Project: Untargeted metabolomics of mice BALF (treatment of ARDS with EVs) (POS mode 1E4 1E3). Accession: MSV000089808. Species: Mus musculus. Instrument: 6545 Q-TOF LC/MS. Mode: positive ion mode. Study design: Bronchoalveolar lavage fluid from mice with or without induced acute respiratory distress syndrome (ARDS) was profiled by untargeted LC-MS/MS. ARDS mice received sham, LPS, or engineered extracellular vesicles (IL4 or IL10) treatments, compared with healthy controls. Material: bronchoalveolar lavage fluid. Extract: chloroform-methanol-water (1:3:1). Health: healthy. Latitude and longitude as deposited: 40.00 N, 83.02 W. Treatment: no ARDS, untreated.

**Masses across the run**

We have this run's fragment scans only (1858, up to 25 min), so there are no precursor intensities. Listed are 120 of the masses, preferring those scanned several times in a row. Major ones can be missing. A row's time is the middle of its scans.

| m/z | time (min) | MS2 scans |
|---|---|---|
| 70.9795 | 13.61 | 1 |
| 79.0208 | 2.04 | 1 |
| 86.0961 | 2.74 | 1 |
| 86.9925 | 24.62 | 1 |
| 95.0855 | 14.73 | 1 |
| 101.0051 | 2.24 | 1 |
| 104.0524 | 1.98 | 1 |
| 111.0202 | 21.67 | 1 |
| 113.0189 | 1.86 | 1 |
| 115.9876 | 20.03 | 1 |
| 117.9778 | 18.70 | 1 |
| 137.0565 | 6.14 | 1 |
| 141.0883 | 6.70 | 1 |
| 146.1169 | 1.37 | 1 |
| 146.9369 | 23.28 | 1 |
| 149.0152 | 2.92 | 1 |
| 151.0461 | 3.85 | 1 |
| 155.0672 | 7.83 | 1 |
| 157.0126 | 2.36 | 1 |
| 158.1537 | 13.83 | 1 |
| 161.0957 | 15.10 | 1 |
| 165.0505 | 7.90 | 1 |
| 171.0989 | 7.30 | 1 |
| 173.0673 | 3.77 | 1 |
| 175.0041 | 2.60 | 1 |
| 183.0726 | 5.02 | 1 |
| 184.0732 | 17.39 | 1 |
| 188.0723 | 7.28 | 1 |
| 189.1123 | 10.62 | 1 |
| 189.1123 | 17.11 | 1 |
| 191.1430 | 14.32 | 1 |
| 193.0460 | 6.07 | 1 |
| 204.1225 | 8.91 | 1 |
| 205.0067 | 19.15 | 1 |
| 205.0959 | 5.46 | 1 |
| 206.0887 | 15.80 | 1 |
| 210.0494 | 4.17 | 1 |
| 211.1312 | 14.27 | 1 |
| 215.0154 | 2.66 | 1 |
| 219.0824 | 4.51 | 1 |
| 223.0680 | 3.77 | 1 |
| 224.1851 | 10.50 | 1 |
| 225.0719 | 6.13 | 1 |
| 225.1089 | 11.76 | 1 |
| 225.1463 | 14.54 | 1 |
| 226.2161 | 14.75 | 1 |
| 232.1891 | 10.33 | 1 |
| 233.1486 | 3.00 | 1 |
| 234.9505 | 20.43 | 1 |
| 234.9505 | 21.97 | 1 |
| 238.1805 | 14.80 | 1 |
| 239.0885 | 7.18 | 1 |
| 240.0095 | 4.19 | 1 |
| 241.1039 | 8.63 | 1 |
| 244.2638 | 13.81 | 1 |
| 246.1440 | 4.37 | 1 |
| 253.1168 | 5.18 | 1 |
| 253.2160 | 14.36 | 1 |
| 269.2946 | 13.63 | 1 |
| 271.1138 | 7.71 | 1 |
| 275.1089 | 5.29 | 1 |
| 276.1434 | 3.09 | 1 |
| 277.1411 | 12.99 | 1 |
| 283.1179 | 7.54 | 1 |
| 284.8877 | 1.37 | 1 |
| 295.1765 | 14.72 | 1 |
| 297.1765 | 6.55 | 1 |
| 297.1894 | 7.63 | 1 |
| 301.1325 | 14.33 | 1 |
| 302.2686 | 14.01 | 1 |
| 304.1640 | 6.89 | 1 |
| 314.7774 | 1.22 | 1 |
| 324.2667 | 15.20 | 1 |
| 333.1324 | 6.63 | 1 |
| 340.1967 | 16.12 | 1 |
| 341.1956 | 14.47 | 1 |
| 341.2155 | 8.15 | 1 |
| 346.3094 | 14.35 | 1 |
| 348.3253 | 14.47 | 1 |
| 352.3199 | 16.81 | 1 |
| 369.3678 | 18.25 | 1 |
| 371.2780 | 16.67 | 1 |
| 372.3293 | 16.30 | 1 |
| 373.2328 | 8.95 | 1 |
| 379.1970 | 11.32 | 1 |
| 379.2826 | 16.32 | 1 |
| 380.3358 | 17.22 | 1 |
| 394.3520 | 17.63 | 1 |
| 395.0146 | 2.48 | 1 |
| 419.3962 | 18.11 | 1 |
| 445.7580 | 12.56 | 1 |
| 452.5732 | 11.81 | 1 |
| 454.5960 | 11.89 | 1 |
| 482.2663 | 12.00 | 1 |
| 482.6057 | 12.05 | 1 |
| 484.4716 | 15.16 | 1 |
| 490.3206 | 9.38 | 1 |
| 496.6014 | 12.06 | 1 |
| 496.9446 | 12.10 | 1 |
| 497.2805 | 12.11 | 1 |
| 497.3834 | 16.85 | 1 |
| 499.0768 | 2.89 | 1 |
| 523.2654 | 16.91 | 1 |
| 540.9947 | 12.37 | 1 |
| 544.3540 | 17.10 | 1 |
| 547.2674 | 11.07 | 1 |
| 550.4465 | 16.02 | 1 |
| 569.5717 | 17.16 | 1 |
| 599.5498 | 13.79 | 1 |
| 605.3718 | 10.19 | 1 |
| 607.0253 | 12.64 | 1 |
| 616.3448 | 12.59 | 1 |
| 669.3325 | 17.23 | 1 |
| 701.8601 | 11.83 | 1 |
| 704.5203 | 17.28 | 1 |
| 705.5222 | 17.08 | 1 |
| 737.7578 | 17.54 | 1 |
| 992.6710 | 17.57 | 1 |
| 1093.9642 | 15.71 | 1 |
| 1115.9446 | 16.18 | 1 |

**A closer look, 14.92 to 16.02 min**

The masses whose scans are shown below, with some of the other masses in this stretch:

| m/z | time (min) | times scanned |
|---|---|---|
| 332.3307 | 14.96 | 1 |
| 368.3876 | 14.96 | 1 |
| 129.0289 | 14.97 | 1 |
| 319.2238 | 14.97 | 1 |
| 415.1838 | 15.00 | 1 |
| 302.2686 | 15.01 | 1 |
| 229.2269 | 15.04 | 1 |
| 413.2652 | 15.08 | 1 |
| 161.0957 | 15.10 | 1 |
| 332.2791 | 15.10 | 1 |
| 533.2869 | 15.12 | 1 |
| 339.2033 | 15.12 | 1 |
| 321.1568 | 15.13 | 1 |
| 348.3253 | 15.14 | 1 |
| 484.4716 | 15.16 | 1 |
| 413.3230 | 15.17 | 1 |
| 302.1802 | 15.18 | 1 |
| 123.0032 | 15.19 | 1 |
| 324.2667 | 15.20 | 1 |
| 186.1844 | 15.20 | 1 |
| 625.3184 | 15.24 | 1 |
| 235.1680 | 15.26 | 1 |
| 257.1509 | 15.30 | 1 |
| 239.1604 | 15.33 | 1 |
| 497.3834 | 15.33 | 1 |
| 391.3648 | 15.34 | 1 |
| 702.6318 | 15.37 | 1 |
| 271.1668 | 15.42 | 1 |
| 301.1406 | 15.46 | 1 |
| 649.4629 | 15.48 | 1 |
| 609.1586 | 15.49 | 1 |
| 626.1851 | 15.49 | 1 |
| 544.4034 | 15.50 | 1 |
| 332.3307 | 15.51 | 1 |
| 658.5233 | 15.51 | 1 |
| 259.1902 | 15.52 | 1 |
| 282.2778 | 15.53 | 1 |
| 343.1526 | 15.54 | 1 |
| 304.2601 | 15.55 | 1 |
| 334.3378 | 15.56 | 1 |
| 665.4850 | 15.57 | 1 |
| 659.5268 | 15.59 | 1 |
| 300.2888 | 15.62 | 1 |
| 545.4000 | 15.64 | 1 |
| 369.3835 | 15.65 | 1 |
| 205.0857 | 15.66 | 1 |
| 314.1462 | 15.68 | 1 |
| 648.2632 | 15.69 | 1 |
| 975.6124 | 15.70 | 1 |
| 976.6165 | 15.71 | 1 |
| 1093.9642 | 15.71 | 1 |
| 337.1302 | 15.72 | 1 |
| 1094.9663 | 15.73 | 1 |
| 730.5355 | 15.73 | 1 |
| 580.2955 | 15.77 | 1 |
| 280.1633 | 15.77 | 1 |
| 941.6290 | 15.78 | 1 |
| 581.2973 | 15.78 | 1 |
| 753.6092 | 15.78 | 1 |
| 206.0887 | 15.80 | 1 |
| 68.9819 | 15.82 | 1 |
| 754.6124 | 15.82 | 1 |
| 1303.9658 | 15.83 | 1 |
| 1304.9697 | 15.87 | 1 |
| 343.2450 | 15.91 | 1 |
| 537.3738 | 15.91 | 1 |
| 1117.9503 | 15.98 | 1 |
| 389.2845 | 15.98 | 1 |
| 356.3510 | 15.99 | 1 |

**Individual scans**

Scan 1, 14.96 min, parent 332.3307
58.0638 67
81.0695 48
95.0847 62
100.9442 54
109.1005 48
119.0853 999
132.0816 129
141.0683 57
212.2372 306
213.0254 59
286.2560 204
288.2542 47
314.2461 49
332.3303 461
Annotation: Composition C23H42N+; not identified further. Confidence 0.99.
Fragment ions: 332.3303 C23H42N+ (precursor) | 212.2372 C14H30N+ | 119.0853 C9H11+ | 109.1005 C8H13+ | 95.0847 C7H11+ | 81.0695 C6H9+ | 58.0638 C3H8N+

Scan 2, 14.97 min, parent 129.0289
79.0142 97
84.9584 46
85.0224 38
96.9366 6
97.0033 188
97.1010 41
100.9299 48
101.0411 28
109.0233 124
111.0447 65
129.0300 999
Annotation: Ion C4H5N2O3+, likely [M+H]+ of C4H4N2O3; structure open.

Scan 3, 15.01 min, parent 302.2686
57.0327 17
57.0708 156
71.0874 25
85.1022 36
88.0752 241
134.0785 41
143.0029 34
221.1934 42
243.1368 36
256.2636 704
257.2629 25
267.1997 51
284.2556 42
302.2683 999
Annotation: Ion C17H36NO3+, likely [M+H]+ of C17H35NO3; structure open. Confidence 0.96.
Fragment ions: 302.2683 C17H36NO3+ (precursor) | 284.2556 C17H34NO2+ | 256.2636 C16H34NO+ | 88.0752 C4H10NO+ | 57.0708 C4H9+

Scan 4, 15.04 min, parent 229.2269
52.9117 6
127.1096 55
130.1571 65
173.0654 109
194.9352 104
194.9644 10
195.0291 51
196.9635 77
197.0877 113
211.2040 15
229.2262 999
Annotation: Composition C13H29N2O+; not identified further. This scan alone may not settle the call.

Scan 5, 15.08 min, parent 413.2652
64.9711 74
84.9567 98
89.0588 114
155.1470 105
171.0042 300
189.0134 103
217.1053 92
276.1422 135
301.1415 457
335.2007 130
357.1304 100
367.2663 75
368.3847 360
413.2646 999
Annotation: Best ion formula, uncertain: C24H38NaO4+.

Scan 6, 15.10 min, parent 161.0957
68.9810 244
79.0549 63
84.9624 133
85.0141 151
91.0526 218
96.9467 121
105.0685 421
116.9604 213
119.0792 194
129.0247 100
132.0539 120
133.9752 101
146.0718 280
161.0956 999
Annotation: Composition C11H13O+; not identified further.

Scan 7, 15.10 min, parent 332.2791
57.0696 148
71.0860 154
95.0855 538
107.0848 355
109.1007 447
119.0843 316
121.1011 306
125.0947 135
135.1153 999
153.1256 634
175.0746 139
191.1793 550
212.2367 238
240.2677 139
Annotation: Composition C18H38NO4+; not identified further. Confidence 0.98.
Fragment ions: 240.2677 C16H34N+ | 212.2367 C14H30N+ | 153.1256 C10H17O+ | 135.1153 C10H15+ | 125.0947 C8H13O+ | 121.1011 C9H13+ | 119.0843 C9H11+ | 109.1007 C8H13+ | 107.0848 C8H11+ | 95.0855 C7H11+ | 71.0860 C5H11+ | 57.0696 C4H9+

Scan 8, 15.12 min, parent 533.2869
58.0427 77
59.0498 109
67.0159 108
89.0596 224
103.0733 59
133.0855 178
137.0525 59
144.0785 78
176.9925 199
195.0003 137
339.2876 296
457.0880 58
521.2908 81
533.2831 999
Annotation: Unknown.

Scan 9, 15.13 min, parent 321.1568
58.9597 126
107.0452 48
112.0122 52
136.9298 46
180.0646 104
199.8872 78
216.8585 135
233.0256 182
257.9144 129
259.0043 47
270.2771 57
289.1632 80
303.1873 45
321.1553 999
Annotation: Unassigned.

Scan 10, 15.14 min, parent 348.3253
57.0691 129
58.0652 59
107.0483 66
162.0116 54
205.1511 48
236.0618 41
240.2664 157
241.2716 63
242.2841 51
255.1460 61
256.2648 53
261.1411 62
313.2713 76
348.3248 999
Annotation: Best ion formula, uncertain: C23H42NO+.

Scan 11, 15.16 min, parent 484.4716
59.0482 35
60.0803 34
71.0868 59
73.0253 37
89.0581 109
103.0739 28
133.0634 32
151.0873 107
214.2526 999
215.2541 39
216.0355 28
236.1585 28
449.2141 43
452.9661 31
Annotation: Best ion formula, uncertain: C30H62NO3+. Confidence 0.80.
Fragment ions: 214.2526 C14H32N+

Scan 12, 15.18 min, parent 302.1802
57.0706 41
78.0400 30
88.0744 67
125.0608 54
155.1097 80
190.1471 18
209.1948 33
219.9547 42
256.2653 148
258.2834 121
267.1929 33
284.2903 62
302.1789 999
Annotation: Unknown.

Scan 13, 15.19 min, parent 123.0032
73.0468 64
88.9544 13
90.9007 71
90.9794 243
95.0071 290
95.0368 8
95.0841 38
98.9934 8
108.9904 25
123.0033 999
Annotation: Likely inorganic or metal-containing ion. Confidence 0.80.

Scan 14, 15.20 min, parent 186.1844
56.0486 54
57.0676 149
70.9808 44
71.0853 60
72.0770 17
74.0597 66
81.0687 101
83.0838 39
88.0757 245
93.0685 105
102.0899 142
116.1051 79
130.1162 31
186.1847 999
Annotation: Ion C11H24NO+, likely [M+H]+ of C11H23NO; structure open. Confidence 0.92.
Fragment ions: 186.1847 C11H24NO+ (precursor) | 102.0899 C5H12NO+ | 93.0685 C7H9+ | 88.0757 C4H10NO+ | 81.0687 C6H9+ | 74.0597 C3H8NO+ | 71.0853 C5H11+ | 56.0486 C3H6N+

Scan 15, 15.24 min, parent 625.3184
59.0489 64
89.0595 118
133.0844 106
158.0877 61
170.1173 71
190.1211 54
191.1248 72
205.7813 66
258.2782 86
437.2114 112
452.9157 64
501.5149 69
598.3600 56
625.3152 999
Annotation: Unassigned.

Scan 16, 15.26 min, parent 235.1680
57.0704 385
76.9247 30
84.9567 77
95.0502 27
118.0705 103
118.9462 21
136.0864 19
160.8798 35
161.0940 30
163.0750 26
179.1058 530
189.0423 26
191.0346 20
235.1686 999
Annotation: Ion C15H23O2+, likely [M+H]+ of C15H22O2; structure open. Confidence 0.91.
Fragment ions: 235.1686 C15H23O2+ (precursor) | 179.1058 C11H15O2+ | 163.0750 C10H11O2+ | 57.0704 C4H9+
Structure candidates for C15H22O2 [M+H]+, most likely first: 3,5-Ditert-butyl-4-hydroxybenzaldehyde, CC(C)(C)c1cc(C=O)cc(C(C)(C)C)c1O, p=33% | Petasol, C=C(C)C1CC2(C)C(=CC1=O)CCC(O)C2C, p=33% | 3,5-Di-tert-butylsalicylaldehyde, CC(C)(C)c1cc(C=O)c(O)c(C(C)(C)C)c1, p=5% | other, p=29%

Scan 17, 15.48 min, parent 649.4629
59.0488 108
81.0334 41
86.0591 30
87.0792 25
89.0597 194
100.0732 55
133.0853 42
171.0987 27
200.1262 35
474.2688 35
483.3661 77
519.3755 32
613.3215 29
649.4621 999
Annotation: Unassigned.

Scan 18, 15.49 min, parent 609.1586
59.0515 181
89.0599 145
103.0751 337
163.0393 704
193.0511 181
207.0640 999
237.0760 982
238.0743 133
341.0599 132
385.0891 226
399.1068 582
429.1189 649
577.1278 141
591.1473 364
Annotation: Ion C31H29O13+, likely [M+H]+ of C31H28O13; structure open. Confidence 0.92.
Fragment ions: 591.1473 C31H27O12+ | 577.1278 C30H25O12+ | 429.1189 C22H21O9+ | 399.1068 C21H19O8+ | 385.0891 C20H17O8+ | 237.0760 C12H13O5+ | 207.0640 C11H11O4+ | 163.0393 C9H7O3+ | 103.0751 C5H11O2+ | 89.0599 C4H9O2+

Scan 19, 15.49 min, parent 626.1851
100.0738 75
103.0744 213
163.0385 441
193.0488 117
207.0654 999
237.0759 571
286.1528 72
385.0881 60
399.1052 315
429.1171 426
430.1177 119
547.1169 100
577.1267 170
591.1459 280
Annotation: Elutes with scan 18, and together they fit one molecule, C31H28O13, as [M+H]+ there and [M+NH4]+ here. So this ion is probably C31H32NO13+.
Fragment ions: 591.1459 C31H27O12+ | 429.1171 C22H21O9+ | 399.1052 C21H19O8+ | 385.0881 C20H17O8+ | 237.0759 C12H13O5+ | 207.0654 C11H11O4+ | 193.0488 C10H9O4+ | 163.0385 C9H7O3+ | 103.0744 C5H11O2+
Structure candidates for C31H28O13 [M+NH4]+, most likely first: COC(=O)c1ccc(C(=O)OCCOC(=O)c2ccc(C(=O)OCCOC(=O)c3ccc(C(=O)OCCO)cc3)cc2)cc1 (in silico), p=15% | other, p=85%

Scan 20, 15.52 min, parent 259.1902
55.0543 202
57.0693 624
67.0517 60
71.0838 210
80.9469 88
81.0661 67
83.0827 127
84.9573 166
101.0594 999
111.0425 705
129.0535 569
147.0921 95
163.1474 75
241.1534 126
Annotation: Ion C14H27O4+, likely [M+H]+ of C14H26O4; structure open. Confidence 0.93. Class: Fatty Acyls.
Fragment ions: 163.1474 C12H19+ | 129.0535 C6H9O3+ | 111.0425 C6H7O2+ | 101.0594 C5H9O2+ | 57.0693 C4H9+ | 55.0543 C4H7+
Structure candidates for C14H26O4 [M+H]+, most likely first: Mono(2-ethylhexyl) adipate, CCCCC(CC)COC(=O)CCCCC(=O)O, p=20% | Diisobutyl adipate, CC(C)COC(=O)CCCCC(=O)OCC(C)C, p=7% | other, p=73%

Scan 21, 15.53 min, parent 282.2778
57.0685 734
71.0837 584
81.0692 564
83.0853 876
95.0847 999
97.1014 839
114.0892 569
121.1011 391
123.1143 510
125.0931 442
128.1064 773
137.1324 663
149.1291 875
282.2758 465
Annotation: Composition C18H36NO+; not identified further. Confidence 1.00.
Fragment ions: 282.2758 C18H36NO+ (precursor) | 137.1324 C10H17+ | 128.1064 C7H14NO+ | 121.1011 C9H13+ | 97.1014 C7H13+ | 95.0847 C7H11+ | 83.0853 C6H11+ | 81.0692 C6H9+ | 57.0685 C4H9+

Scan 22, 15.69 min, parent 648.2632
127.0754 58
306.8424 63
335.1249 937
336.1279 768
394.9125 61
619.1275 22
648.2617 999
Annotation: Tentative formulas, best first: C25H47NO16P+ 0.08.

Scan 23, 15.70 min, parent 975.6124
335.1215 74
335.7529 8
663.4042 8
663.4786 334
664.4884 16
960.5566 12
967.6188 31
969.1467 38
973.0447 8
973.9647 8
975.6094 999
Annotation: Best ion formula, uncertain: C56H88NaO12+. Confidence 0.71.
Fragment ions: 975.6094 C56H88NaO12+ (precursor) | 335.1215 C19H20NaO4+

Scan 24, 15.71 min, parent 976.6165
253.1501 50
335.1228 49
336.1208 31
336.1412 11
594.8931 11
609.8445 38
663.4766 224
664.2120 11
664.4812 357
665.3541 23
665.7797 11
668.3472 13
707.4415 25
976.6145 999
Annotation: Best ion formula, uncertain: C56H88NaO12+. The selected precursor is its M+1 isotope peak. Confidence 0.68.

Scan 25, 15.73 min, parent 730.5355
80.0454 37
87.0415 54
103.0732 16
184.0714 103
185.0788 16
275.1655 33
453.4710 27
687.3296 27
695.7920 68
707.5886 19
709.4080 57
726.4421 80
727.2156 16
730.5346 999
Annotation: PC 32:2, C40H76NO8P, [M+H]+; phosphatidylcholine by its class-specific fragments.
Fragment ions: 730.5346 C40H77NO8P+ (precursor) | 185.0788 C9H13O4+ | 184.0714 C5H15NO4P+

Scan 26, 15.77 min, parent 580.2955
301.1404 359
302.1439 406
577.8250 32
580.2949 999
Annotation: Tentative formulas, best first: C26H46NO13+ 0.25.

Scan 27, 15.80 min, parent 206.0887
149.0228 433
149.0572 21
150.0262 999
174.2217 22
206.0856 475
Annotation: Best ion formula, uncertain: C8H13N3NaO2+. Confidence 0.57.
Fragment ions: 150.0262 C4H5N3NaO2+

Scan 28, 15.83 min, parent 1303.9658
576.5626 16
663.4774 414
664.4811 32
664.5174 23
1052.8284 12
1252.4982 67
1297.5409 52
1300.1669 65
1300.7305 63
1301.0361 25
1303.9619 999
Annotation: Best ion formula, uncertain: C74H136NaO16+. This ion alone may not settle the call.

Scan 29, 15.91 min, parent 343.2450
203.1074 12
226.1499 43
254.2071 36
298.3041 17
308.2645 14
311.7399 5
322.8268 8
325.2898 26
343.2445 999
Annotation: Composition C17H36NaO5+; not identified further. This ion alone may not settle the call.

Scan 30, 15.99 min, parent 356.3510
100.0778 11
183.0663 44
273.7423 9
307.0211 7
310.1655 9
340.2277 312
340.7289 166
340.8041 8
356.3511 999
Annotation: Best ion formula, uncertain: C22H46NO2+.

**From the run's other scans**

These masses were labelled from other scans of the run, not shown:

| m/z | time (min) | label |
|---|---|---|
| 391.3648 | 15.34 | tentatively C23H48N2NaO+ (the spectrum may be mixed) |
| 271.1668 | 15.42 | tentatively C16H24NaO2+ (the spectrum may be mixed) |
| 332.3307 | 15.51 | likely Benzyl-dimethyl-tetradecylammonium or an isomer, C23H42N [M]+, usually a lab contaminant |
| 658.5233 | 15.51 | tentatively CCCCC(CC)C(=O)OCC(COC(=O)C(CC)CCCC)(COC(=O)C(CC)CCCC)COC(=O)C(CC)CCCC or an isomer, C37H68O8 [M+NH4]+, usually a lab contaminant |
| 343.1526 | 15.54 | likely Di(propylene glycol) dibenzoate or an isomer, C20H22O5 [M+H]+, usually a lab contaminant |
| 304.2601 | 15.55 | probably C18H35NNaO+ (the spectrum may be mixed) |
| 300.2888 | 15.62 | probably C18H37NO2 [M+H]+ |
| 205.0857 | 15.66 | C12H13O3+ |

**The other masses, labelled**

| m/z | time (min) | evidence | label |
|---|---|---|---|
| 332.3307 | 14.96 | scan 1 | C23H42N+ |
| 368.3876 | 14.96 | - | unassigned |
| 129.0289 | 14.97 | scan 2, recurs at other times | probably C4H4N2O3 [M+H]+ (perhaps background, or a peak's tail) |
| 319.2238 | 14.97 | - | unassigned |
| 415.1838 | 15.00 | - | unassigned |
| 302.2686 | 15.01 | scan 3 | probably C17H35NO3 [M+H]+ |
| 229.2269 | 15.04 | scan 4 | probably C13H29N2O+ |
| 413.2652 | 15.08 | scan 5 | tentatively C24H38NaO4+ |
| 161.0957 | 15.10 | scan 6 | probably C11H13O+ |
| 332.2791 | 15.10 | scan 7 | C18H38NO4+ |
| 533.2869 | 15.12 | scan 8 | unassigned |
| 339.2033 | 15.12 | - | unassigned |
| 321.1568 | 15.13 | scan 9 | unassigned |
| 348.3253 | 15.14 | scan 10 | tentatively C23H42NO+ |
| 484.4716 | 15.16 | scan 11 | tentatively C30H62NO3+ |
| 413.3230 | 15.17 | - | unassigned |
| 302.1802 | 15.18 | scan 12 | unassigned |
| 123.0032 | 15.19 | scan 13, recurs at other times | probably an inorganic or metal-containing ion (perhaps background, or a peak's tail) |
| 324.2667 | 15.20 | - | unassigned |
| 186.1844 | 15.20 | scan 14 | probably C11H23NO [M+H]+ |
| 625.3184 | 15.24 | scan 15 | unassigned |
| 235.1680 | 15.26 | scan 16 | probably C15H22O2 [M+H]+ |
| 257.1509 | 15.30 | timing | probably [M+Na]+ of the molecule that gives 235.1680 (C15H22O2) |
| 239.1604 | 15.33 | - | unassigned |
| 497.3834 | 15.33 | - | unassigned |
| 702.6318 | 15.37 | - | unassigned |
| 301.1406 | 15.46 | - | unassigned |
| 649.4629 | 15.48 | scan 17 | unassigned |
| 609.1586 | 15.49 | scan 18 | probably C31H28O13 [M+H]+ |
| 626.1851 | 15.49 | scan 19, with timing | probably [M+NH4]+ of the molecule that gives 609.1586 (C31H28O13) |
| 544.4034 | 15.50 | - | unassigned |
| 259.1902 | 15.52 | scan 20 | probably C14H26O4 [M+H]+ |
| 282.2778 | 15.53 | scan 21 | C18H36NO+ |
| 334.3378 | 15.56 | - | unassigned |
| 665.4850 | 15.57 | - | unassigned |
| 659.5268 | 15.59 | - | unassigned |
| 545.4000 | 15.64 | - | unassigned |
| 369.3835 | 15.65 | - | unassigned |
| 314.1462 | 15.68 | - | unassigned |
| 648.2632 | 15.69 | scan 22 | unassigned |
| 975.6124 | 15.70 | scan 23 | tentatively C56H88NaO12+ |
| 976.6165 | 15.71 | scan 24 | perhaps an isotope peak of C56H88NaO12+ |
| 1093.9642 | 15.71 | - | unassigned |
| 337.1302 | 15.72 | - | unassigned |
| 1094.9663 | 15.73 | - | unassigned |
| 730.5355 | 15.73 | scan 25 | PC 32:2, C40H76NO8P [M+H]+ |
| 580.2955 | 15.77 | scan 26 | unassigned |
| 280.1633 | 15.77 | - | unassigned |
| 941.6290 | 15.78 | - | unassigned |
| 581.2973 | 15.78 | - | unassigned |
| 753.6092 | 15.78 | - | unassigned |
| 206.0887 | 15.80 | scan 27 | tentatively C8H13N3NaO2+ |
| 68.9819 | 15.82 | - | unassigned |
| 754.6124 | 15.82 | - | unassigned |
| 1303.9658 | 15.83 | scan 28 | tentatively C74H136NaO16+ |
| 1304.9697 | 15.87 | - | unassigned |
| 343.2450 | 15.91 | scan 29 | probably C17H36NaO5+ |
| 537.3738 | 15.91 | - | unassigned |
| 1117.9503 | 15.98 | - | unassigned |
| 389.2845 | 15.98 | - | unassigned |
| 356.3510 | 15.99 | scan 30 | tentatively C22H46NO2+ |

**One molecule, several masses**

- At 15.26 min, 2 masses probably come from one molecule, C15H22O2: 235.1680 [M+H]+ and 257.1509 [M+Na]+.
- At 15.49 min, 2 masses probably come from one molecule, C31H28O13: 609.1586 [M+H]+ and 626.1851 [M+NH4]+.